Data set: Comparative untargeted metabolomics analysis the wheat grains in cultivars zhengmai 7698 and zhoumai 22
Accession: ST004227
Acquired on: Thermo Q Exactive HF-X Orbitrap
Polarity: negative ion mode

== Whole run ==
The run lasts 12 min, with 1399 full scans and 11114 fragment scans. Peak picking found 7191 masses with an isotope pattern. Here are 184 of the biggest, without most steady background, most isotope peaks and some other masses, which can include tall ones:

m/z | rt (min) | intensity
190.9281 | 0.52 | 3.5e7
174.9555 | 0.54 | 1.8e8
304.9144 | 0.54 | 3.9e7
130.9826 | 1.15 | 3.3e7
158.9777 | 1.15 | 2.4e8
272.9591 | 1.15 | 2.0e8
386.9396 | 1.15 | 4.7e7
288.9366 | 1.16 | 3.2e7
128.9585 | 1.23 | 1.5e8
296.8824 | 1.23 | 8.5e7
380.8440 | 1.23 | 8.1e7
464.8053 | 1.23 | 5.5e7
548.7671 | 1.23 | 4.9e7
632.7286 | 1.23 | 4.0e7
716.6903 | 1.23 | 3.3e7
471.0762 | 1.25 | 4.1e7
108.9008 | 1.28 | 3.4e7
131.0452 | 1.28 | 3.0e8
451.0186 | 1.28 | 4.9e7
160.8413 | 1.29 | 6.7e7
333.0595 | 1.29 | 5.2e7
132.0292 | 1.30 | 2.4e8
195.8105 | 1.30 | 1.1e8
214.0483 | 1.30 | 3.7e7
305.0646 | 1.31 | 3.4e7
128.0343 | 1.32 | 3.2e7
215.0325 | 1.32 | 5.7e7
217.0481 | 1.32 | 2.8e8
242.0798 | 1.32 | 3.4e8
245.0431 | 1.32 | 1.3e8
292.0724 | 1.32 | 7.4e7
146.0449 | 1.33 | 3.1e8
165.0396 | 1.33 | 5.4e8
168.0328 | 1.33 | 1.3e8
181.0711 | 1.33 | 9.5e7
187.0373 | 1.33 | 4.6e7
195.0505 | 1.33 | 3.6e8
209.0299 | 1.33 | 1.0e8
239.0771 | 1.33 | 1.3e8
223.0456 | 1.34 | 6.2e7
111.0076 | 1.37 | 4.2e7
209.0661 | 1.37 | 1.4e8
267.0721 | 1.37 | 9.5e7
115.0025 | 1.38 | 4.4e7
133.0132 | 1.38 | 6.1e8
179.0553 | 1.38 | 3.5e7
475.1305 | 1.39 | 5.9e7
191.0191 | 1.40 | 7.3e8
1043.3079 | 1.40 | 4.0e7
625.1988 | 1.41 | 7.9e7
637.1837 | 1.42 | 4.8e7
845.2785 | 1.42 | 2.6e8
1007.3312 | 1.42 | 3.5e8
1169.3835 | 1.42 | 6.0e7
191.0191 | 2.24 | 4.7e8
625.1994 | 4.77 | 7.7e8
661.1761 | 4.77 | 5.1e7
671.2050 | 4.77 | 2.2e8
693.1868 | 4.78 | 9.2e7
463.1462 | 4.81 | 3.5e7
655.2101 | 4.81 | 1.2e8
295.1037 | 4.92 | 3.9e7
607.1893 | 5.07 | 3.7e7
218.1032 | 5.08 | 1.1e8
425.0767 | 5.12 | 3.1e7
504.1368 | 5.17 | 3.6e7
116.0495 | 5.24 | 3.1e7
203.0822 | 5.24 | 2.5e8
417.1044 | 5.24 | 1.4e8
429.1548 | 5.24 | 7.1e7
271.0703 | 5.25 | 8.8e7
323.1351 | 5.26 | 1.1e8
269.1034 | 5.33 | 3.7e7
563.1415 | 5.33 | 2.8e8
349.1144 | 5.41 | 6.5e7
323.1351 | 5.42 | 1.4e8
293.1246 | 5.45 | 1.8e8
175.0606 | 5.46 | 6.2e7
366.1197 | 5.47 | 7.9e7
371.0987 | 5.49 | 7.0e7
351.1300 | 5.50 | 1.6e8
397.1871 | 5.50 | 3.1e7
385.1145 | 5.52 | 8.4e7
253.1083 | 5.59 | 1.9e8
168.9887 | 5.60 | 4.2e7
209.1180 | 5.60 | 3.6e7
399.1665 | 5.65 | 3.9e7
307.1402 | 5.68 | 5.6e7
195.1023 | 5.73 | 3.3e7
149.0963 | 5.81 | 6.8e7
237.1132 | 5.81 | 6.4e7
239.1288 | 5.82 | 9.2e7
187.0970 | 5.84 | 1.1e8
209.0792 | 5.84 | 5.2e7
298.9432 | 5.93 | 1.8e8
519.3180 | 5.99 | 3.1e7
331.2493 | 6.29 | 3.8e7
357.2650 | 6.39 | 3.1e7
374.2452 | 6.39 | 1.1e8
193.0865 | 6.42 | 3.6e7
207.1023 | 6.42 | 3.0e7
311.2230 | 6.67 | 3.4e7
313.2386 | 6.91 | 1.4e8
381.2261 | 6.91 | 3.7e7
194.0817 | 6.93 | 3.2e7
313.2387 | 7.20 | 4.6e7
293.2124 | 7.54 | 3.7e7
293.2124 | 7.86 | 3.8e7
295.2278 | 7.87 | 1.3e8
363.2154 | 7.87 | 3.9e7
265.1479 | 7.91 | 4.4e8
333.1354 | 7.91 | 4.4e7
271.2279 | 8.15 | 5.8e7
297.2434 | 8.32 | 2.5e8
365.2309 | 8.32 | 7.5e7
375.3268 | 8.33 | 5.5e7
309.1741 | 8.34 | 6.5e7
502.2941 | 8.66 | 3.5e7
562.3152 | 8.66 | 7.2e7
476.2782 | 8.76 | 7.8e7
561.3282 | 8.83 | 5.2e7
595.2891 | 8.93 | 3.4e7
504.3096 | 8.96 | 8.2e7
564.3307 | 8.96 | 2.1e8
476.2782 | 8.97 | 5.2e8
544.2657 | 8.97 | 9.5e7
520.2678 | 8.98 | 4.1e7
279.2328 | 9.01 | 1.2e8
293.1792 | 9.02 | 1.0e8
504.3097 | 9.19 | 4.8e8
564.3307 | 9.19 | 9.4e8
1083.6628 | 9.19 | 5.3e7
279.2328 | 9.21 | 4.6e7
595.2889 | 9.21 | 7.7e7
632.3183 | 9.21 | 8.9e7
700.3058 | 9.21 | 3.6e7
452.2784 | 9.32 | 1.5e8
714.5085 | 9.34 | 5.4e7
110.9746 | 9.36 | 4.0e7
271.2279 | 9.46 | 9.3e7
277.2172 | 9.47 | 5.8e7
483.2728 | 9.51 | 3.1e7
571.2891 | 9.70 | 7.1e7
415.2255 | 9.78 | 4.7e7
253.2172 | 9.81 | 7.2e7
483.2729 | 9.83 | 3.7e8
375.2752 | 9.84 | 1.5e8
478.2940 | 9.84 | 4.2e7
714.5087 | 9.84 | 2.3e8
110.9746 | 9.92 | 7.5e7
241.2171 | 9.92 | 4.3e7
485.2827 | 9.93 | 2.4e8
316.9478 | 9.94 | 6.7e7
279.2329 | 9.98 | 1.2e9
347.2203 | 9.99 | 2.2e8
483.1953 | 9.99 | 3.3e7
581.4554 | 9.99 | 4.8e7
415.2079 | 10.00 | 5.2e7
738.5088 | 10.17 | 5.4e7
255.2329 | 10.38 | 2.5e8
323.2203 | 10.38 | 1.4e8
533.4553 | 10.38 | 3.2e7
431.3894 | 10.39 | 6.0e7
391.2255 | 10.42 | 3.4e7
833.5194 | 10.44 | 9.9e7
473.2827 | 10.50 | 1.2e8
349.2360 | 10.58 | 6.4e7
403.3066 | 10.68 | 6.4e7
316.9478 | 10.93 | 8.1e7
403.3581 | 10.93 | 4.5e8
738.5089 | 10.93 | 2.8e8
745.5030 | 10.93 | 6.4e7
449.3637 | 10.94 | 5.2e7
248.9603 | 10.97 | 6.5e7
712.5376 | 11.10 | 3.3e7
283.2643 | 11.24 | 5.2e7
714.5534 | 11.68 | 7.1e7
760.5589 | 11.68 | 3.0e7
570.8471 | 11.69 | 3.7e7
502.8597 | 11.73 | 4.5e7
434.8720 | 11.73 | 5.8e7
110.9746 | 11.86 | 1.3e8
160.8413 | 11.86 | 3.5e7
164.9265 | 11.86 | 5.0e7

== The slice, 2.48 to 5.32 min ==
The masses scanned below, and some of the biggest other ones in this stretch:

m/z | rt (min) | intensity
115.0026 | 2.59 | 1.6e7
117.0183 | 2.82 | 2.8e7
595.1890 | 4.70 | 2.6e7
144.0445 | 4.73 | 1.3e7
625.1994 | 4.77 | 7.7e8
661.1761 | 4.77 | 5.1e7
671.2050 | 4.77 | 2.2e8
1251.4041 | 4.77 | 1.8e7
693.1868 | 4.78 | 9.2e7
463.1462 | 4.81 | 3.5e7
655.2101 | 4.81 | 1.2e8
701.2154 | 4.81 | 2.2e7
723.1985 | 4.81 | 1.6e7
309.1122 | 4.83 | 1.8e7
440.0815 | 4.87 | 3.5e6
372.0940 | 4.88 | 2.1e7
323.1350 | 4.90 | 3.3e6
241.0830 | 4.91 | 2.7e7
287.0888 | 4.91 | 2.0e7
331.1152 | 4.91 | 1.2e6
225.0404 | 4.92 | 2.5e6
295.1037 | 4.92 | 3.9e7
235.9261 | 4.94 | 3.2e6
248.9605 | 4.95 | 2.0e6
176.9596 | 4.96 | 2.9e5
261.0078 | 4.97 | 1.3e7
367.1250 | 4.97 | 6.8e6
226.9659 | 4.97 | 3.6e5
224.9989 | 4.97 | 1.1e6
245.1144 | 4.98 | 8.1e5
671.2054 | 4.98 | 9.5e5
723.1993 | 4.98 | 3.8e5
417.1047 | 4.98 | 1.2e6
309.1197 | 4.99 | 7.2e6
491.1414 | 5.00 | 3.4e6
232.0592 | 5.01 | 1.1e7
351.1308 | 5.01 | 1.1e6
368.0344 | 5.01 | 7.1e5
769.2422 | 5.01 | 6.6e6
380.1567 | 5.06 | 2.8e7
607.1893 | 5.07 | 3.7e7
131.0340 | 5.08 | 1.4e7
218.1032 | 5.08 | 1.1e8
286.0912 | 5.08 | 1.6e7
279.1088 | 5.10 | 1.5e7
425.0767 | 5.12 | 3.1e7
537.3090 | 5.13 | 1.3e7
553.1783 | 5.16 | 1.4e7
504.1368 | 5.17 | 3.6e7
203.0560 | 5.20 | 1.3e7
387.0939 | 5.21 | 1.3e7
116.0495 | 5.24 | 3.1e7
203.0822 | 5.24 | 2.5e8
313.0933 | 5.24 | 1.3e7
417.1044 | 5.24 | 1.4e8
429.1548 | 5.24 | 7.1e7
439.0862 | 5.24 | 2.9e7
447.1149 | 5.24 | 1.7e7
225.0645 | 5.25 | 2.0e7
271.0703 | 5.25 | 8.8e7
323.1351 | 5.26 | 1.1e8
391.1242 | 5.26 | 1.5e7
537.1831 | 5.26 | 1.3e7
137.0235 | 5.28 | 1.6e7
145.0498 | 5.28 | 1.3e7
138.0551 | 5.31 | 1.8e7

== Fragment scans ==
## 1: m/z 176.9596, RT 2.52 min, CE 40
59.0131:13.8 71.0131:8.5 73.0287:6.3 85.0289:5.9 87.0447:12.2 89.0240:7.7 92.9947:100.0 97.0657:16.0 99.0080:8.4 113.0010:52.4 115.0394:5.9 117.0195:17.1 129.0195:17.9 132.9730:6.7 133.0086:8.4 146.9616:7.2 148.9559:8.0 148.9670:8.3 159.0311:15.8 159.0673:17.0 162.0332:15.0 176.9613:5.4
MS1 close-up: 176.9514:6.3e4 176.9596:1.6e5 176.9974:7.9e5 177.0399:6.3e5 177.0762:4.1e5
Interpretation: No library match. No confident formula. The spectrum may be mixed.

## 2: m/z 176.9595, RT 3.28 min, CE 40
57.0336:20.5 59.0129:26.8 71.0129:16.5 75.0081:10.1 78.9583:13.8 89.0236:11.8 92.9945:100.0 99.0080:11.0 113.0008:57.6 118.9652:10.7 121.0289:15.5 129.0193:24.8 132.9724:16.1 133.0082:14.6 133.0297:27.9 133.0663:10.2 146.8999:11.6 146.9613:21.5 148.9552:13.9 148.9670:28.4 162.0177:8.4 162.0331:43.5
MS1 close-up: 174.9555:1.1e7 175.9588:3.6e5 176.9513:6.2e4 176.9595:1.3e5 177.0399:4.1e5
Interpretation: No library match. No confident formula. The spectrum may be mixed.

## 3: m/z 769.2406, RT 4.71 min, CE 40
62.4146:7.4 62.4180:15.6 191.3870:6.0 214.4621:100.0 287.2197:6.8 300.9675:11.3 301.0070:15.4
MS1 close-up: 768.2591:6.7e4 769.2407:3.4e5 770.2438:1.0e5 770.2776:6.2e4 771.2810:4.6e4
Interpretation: Best ion formula, uncertain: C31H45O22-. Another ion of the same compound would help confirm this. Some main peaks are unassigned, so the spectrum may be mixed.

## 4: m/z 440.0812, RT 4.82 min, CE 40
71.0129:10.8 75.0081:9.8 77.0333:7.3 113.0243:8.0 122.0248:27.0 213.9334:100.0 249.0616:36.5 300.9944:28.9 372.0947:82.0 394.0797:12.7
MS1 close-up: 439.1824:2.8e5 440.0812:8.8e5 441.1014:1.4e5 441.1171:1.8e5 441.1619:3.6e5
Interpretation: Ion formula C16H19NNaO12-; adduct and structure open. Another ion of the same compound would help confirm this.

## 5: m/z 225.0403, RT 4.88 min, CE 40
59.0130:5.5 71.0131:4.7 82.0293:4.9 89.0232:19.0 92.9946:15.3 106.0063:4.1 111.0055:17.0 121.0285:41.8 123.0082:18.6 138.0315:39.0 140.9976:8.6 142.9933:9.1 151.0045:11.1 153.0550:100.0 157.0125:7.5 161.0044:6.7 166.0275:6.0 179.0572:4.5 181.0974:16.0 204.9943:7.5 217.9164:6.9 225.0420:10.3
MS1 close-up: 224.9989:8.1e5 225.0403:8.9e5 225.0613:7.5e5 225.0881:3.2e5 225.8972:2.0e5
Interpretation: Ion formula C10H9O6-; adduct and structure open.
Peak formulas, by exact mass: 59.0130 C2H3O2-; 71.0131 C3H3O2-; 89.0232 C3H5O3-; 121.0285 C7H5O2-; 138.0315 C7H6O3-•; 153.0550 C8H9O3- loss of C2O3; 157.0125 C6H5O5- loss of C4H4O

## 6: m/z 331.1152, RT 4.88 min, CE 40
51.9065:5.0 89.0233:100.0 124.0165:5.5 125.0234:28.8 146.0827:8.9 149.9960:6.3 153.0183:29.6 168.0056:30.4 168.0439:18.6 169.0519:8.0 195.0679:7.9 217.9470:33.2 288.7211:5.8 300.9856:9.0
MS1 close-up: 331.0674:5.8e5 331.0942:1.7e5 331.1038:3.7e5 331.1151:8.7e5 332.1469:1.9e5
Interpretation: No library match. No confident formula. The spectrum may be mixed.

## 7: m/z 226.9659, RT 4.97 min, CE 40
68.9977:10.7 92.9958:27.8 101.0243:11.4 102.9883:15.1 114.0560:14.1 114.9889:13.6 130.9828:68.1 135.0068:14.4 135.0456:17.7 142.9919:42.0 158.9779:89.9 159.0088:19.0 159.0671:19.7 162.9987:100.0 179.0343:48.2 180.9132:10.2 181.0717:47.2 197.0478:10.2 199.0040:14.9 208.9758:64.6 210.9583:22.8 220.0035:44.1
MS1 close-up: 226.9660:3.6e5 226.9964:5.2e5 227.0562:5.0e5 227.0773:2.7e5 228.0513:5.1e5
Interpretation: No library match. No confident formula. The spectrum may be mixed.

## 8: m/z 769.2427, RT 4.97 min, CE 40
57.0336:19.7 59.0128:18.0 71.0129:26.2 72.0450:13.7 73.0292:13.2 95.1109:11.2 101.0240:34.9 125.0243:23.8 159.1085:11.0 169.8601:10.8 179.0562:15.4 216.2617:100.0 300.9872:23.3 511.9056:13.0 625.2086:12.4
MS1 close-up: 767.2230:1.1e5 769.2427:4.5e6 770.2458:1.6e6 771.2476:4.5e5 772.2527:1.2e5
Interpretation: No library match. No confident formula.

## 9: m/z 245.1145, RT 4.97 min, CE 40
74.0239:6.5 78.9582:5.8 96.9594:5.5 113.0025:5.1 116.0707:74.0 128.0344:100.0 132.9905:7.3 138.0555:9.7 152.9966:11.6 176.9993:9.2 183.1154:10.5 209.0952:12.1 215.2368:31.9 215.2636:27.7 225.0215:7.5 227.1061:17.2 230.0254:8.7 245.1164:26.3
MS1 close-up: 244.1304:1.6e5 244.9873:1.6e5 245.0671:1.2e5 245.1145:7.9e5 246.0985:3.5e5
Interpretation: Best ion formula, uncertain: C10H17N2O5-. Likely class: Carboxylic acids and derivatives. This scan alone may not settle the call.
Peak formulas, by exact mass: 74.0239 C2H4NO2-; 116.0707 C5H10NO2-; 128.0344 C5H6NO3-; 138.0555 C7H8NO2-

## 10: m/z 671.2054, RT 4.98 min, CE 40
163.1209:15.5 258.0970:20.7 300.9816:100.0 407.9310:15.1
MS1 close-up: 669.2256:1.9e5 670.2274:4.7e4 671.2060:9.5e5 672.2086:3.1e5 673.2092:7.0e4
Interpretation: Best ion formula, uncertain: C26H39O20-. Another ion of the same compound would help confirm this.

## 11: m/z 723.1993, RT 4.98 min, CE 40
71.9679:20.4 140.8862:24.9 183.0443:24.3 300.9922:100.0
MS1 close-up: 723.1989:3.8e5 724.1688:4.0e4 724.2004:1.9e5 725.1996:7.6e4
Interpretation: Best ion formula, uncertain: C36H37Cl2N4O8-.

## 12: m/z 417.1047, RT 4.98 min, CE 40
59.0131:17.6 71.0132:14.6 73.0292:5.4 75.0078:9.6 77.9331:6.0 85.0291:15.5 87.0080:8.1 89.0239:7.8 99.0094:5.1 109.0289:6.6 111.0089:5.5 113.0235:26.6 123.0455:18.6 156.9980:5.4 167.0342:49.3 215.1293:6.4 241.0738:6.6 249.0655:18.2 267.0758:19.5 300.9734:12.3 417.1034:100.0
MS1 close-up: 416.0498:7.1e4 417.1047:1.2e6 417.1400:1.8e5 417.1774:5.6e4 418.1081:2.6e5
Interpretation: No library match. No confident formula.

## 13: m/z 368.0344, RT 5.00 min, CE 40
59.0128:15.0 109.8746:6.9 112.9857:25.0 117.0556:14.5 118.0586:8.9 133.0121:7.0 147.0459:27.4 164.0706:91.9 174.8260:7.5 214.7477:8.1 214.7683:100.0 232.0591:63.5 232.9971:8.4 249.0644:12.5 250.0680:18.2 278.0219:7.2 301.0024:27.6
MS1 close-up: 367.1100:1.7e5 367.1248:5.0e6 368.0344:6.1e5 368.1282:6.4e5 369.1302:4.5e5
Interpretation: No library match. No confident formula. The spectrum may be mixed.

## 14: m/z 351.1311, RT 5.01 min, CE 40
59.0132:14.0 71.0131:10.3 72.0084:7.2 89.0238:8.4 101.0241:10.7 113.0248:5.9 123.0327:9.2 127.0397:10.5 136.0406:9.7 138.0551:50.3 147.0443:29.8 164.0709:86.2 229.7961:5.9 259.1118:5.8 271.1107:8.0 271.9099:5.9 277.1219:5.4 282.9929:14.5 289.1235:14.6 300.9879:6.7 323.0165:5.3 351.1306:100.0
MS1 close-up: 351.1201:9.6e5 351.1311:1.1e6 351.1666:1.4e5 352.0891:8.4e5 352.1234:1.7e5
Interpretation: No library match. No confident formula. The spectrum may be mixed.

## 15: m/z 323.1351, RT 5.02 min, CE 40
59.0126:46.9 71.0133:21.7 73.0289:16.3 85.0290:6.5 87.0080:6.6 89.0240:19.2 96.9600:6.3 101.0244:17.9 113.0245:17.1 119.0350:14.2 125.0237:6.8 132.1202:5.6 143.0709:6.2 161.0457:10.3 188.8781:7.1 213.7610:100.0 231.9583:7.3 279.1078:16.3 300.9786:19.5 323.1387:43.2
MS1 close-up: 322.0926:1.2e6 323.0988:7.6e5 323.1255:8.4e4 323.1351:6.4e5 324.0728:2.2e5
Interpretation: Best ion formula, uncertain: C13H23O9-. The spectrum may be mixed.
Peak formulas, by exact mass: 59.0126 C2H3O2-; 71.0133 C3H3O2-; 73.0289 C3H5O2-; 85.0290 C4H5O2-; 87.0080 C3H3O3-; 89.0240 C3H5O3-; 101.0244 C4H5O3-; 113.0245 C5H5O3-; 119.0350 C4H7O4-; 125.0237 C6H5O3-; 143.0709 C7H11O3-; 279.1078 C11H19O8- loss of C2H4O

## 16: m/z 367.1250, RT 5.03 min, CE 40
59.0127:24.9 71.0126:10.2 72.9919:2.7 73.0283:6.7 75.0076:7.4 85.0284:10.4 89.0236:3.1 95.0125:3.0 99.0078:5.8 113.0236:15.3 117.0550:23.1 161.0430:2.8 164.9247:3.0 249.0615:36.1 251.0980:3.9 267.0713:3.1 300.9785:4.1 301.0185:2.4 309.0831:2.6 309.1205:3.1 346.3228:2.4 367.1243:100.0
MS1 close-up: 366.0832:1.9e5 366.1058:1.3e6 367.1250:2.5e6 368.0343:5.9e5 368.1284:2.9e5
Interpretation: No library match. No confident formula.

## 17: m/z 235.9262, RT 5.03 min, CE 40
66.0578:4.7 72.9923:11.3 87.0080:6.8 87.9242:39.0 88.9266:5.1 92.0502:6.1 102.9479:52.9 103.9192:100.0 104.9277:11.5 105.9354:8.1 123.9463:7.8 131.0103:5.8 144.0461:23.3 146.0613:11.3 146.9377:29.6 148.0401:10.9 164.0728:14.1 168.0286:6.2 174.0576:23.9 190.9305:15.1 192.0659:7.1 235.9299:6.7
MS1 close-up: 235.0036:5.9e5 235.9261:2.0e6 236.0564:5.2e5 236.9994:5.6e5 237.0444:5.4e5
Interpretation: Reads as inorganic or metal-containing ion.

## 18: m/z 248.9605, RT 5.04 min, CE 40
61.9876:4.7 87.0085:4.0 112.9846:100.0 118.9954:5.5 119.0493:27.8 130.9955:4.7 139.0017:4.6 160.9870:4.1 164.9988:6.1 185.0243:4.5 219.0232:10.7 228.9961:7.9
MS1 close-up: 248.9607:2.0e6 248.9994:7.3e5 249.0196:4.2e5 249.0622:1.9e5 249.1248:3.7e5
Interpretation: Reads as salt cluster ion (C4H4O8Na3-). The spectrum may be mixed.

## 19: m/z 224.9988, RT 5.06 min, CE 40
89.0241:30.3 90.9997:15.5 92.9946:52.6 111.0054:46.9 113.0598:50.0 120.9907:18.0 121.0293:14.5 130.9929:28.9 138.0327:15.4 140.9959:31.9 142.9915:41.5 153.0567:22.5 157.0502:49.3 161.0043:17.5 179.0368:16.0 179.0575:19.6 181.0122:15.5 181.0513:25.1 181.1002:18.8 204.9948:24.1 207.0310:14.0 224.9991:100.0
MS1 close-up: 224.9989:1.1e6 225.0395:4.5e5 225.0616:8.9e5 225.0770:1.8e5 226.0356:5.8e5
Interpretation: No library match. No confident formula. The spectrum may be mixed.

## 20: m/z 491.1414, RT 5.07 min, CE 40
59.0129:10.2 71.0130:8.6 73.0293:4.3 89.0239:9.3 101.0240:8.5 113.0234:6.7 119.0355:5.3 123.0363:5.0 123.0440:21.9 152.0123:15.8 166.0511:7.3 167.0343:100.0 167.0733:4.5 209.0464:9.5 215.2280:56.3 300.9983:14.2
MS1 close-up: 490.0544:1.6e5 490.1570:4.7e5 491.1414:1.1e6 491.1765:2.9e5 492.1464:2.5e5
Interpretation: Ion formula C20H27O14-; adduct and structure open. Likely class: Tannins.
Peak formulas, by exact mass: 59.0129 C2H3O2-; 71.0130 C3H3O2-; 73.0293 C3H5O2-; 89.0239 C3H5O3-; 101.0240 C4H5O3-; 113.0234 C5H5O3-; 123.0440 C7H7O2-; 167.0343 C8H7O4-

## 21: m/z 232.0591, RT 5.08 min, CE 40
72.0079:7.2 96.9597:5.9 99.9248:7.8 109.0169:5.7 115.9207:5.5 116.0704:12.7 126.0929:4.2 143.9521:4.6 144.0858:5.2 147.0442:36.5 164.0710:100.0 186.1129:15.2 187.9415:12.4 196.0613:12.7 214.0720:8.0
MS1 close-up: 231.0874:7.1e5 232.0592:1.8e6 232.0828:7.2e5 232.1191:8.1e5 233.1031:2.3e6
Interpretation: Phenylalanine, NC(Cc1ccccc1)C(=O)O; C9H11NO2, [M-H+HCOONa]-. No standard was run. Likely class: Carboxylic acids and derivatives. Another ion of the same compound would help confirm this.
Peak formulas, by exact mass: 72.0079 C2H2NO2-; 147.0442 C9H7O2- loss of CH4NNaO2; 164.0710 C9H10NO2- loss of CHNaO2

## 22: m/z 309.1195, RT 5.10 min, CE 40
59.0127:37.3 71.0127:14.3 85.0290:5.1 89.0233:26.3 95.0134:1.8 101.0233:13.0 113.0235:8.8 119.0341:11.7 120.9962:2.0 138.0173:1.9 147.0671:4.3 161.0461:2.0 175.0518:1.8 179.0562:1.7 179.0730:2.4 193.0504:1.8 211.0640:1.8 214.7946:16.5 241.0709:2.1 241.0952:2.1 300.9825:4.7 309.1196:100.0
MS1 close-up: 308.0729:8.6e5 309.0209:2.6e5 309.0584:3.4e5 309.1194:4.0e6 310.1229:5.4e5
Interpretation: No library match. No confident formula.

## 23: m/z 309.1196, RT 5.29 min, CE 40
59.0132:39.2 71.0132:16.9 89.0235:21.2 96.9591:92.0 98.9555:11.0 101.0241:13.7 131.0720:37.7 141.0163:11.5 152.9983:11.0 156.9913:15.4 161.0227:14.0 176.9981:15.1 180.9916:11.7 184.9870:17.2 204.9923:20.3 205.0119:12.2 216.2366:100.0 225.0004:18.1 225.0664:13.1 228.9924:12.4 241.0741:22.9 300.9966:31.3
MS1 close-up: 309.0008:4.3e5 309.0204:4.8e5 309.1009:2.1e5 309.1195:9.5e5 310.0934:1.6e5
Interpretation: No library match. No confident formula. The spectrum may be mixed.

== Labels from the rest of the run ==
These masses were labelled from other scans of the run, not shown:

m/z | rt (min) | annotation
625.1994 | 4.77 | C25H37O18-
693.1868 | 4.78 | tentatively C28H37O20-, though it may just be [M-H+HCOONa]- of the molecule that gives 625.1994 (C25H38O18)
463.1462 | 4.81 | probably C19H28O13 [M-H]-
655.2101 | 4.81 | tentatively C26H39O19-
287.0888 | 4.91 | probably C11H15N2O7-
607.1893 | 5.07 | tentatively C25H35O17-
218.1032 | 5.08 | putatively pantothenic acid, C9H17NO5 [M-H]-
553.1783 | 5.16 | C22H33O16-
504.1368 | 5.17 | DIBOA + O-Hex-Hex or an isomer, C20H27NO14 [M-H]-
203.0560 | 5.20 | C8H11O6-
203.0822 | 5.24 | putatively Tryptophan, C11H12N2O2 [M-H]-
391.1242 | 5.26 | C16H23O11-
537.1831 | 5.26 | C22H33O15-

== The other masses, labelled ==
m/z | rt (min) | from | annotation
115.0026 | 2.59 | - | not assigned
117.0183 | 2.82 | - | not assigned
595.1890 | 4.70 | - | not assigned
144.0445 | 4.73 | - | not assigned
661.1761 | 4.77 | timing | probably [M+Cl]- of the molecule that gives 625.1994 (C25H38O18)
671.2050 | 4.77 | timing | probably [M+HCOO]- of the molecule that gives 625.1994 (C25H38O18)
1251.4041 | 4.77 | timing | probably [2M-H]- of the molecule that gives 625.1994 (C25H38O18)
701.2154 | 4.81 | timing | probably [M+HCOO]- of the molecule that gives 655.2101 (tentatively C26H40O19)
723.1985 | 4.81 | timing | probably [M-H+HCOONa]- of the molecule that gives 655.2101 (tentatively C26H40O19)
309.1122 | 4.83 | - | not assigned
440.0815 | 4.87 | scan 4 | probably C16H19NNaO12-
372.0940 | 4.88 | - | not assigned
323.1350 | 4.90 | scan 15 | tentatively C13H23O9- (the spectrum may be mixed)
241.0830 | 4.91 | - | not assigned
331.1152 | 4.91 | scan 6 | not assigned
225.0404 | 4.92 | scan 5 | C10H9O6-
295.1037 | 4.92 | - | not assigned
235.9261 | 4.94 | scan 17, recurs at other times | probably an inorganic or metal-containing ion (perhaps background, or a peak's tail)
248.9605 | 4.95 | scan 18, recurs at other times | probably a salt cluster ion (perhaps background, or a peak's tail)
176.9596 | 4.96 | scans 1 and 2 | not assigned
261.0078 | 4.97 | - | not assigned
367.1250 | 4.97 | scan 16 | not assigned
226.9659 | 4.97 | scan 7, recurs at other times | not assigned (perhaps background, or a peak's tail)
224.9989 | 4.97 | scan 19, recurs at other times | not assigned (perhaps background, or a peak's tail)
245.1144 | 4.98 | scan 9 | tentatively C10H17N2O5-
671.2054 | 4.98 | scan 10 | tentatively C26H39O20-
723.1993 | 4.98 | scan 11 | tentatively C36H37Cl2N4O8-
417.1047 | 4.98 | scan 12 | not assigned
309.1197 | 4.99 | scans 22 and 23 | not assigned
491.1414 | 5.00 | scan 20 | C20H27O14-
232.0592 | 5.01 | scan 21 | likely Phenylalanine, C9H11NO2 [M-H+HCOONa]-
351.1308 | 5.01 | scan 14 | not assigned
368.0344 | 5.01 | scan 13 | not assigned
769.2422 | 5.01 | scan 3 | tentatively C31H45O22- (the spectrum may be mixed)
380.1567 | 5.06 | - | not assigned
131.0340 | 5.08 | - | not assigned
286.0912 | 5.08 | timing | probably [M-H+HCOONa]- of the molecule that gives 218.1032 (putatively pantothenic acid)
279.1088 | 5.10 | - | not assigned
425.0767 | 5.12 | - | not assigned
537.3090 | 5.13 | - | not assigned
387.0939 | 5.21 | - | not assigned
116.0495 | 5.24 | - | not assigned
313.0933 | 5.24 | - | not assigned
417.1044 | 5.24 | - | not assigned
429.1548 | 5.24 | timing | probably [2M+Na-2H]- of the molecule that gives 203.0822 (putatively Tryptophan)
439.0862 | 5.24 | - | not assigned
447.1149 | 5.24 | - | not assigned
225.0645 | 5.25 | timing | probably [M+Na-2H]- of the molecule that gives 203.0822 (putatively Tryptophan)
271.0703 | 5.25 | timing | probably [M-H+HCOONa]- of the molecule that gives 203.0822 (putatively Tryptophan)
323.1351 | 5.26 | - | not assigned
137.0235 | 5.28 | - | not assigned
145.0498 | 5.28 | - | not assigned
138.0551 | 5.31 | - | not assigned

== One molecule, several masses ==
- At 4.77 min, 4 masses probably come from one molecule, C25H38O18: 625.1994 [M-H]-, 671.2050 [M+HCOO]-, 661.1761 [M+Cl]- and 1251.4041 [2M-H]-.
- At 4.81 min, 3 masses probably come from one molecule, C26H40O19: 655.2101 [M-H]-, 701.2154 [M+HCOO]- and 723.1985 [M-H+HCOONa]-.
- At 5.08 min, 2 masses probably come from one molecule, putatively pantothenic acid (C9H17NO5): 218.1032 [M-H]- and 286.0912 [M-H+HCOONa]-.
- At 5.24 min, 4 masses probably come from one molecule, putatively Tryptophan (C11H12N2O2): 203.0822 [M-H]-, 225.0645 [M+Na-2H]-, 271.0703 [M-H+HCOONa]- and 429.1548 [2M+Na-2H]-.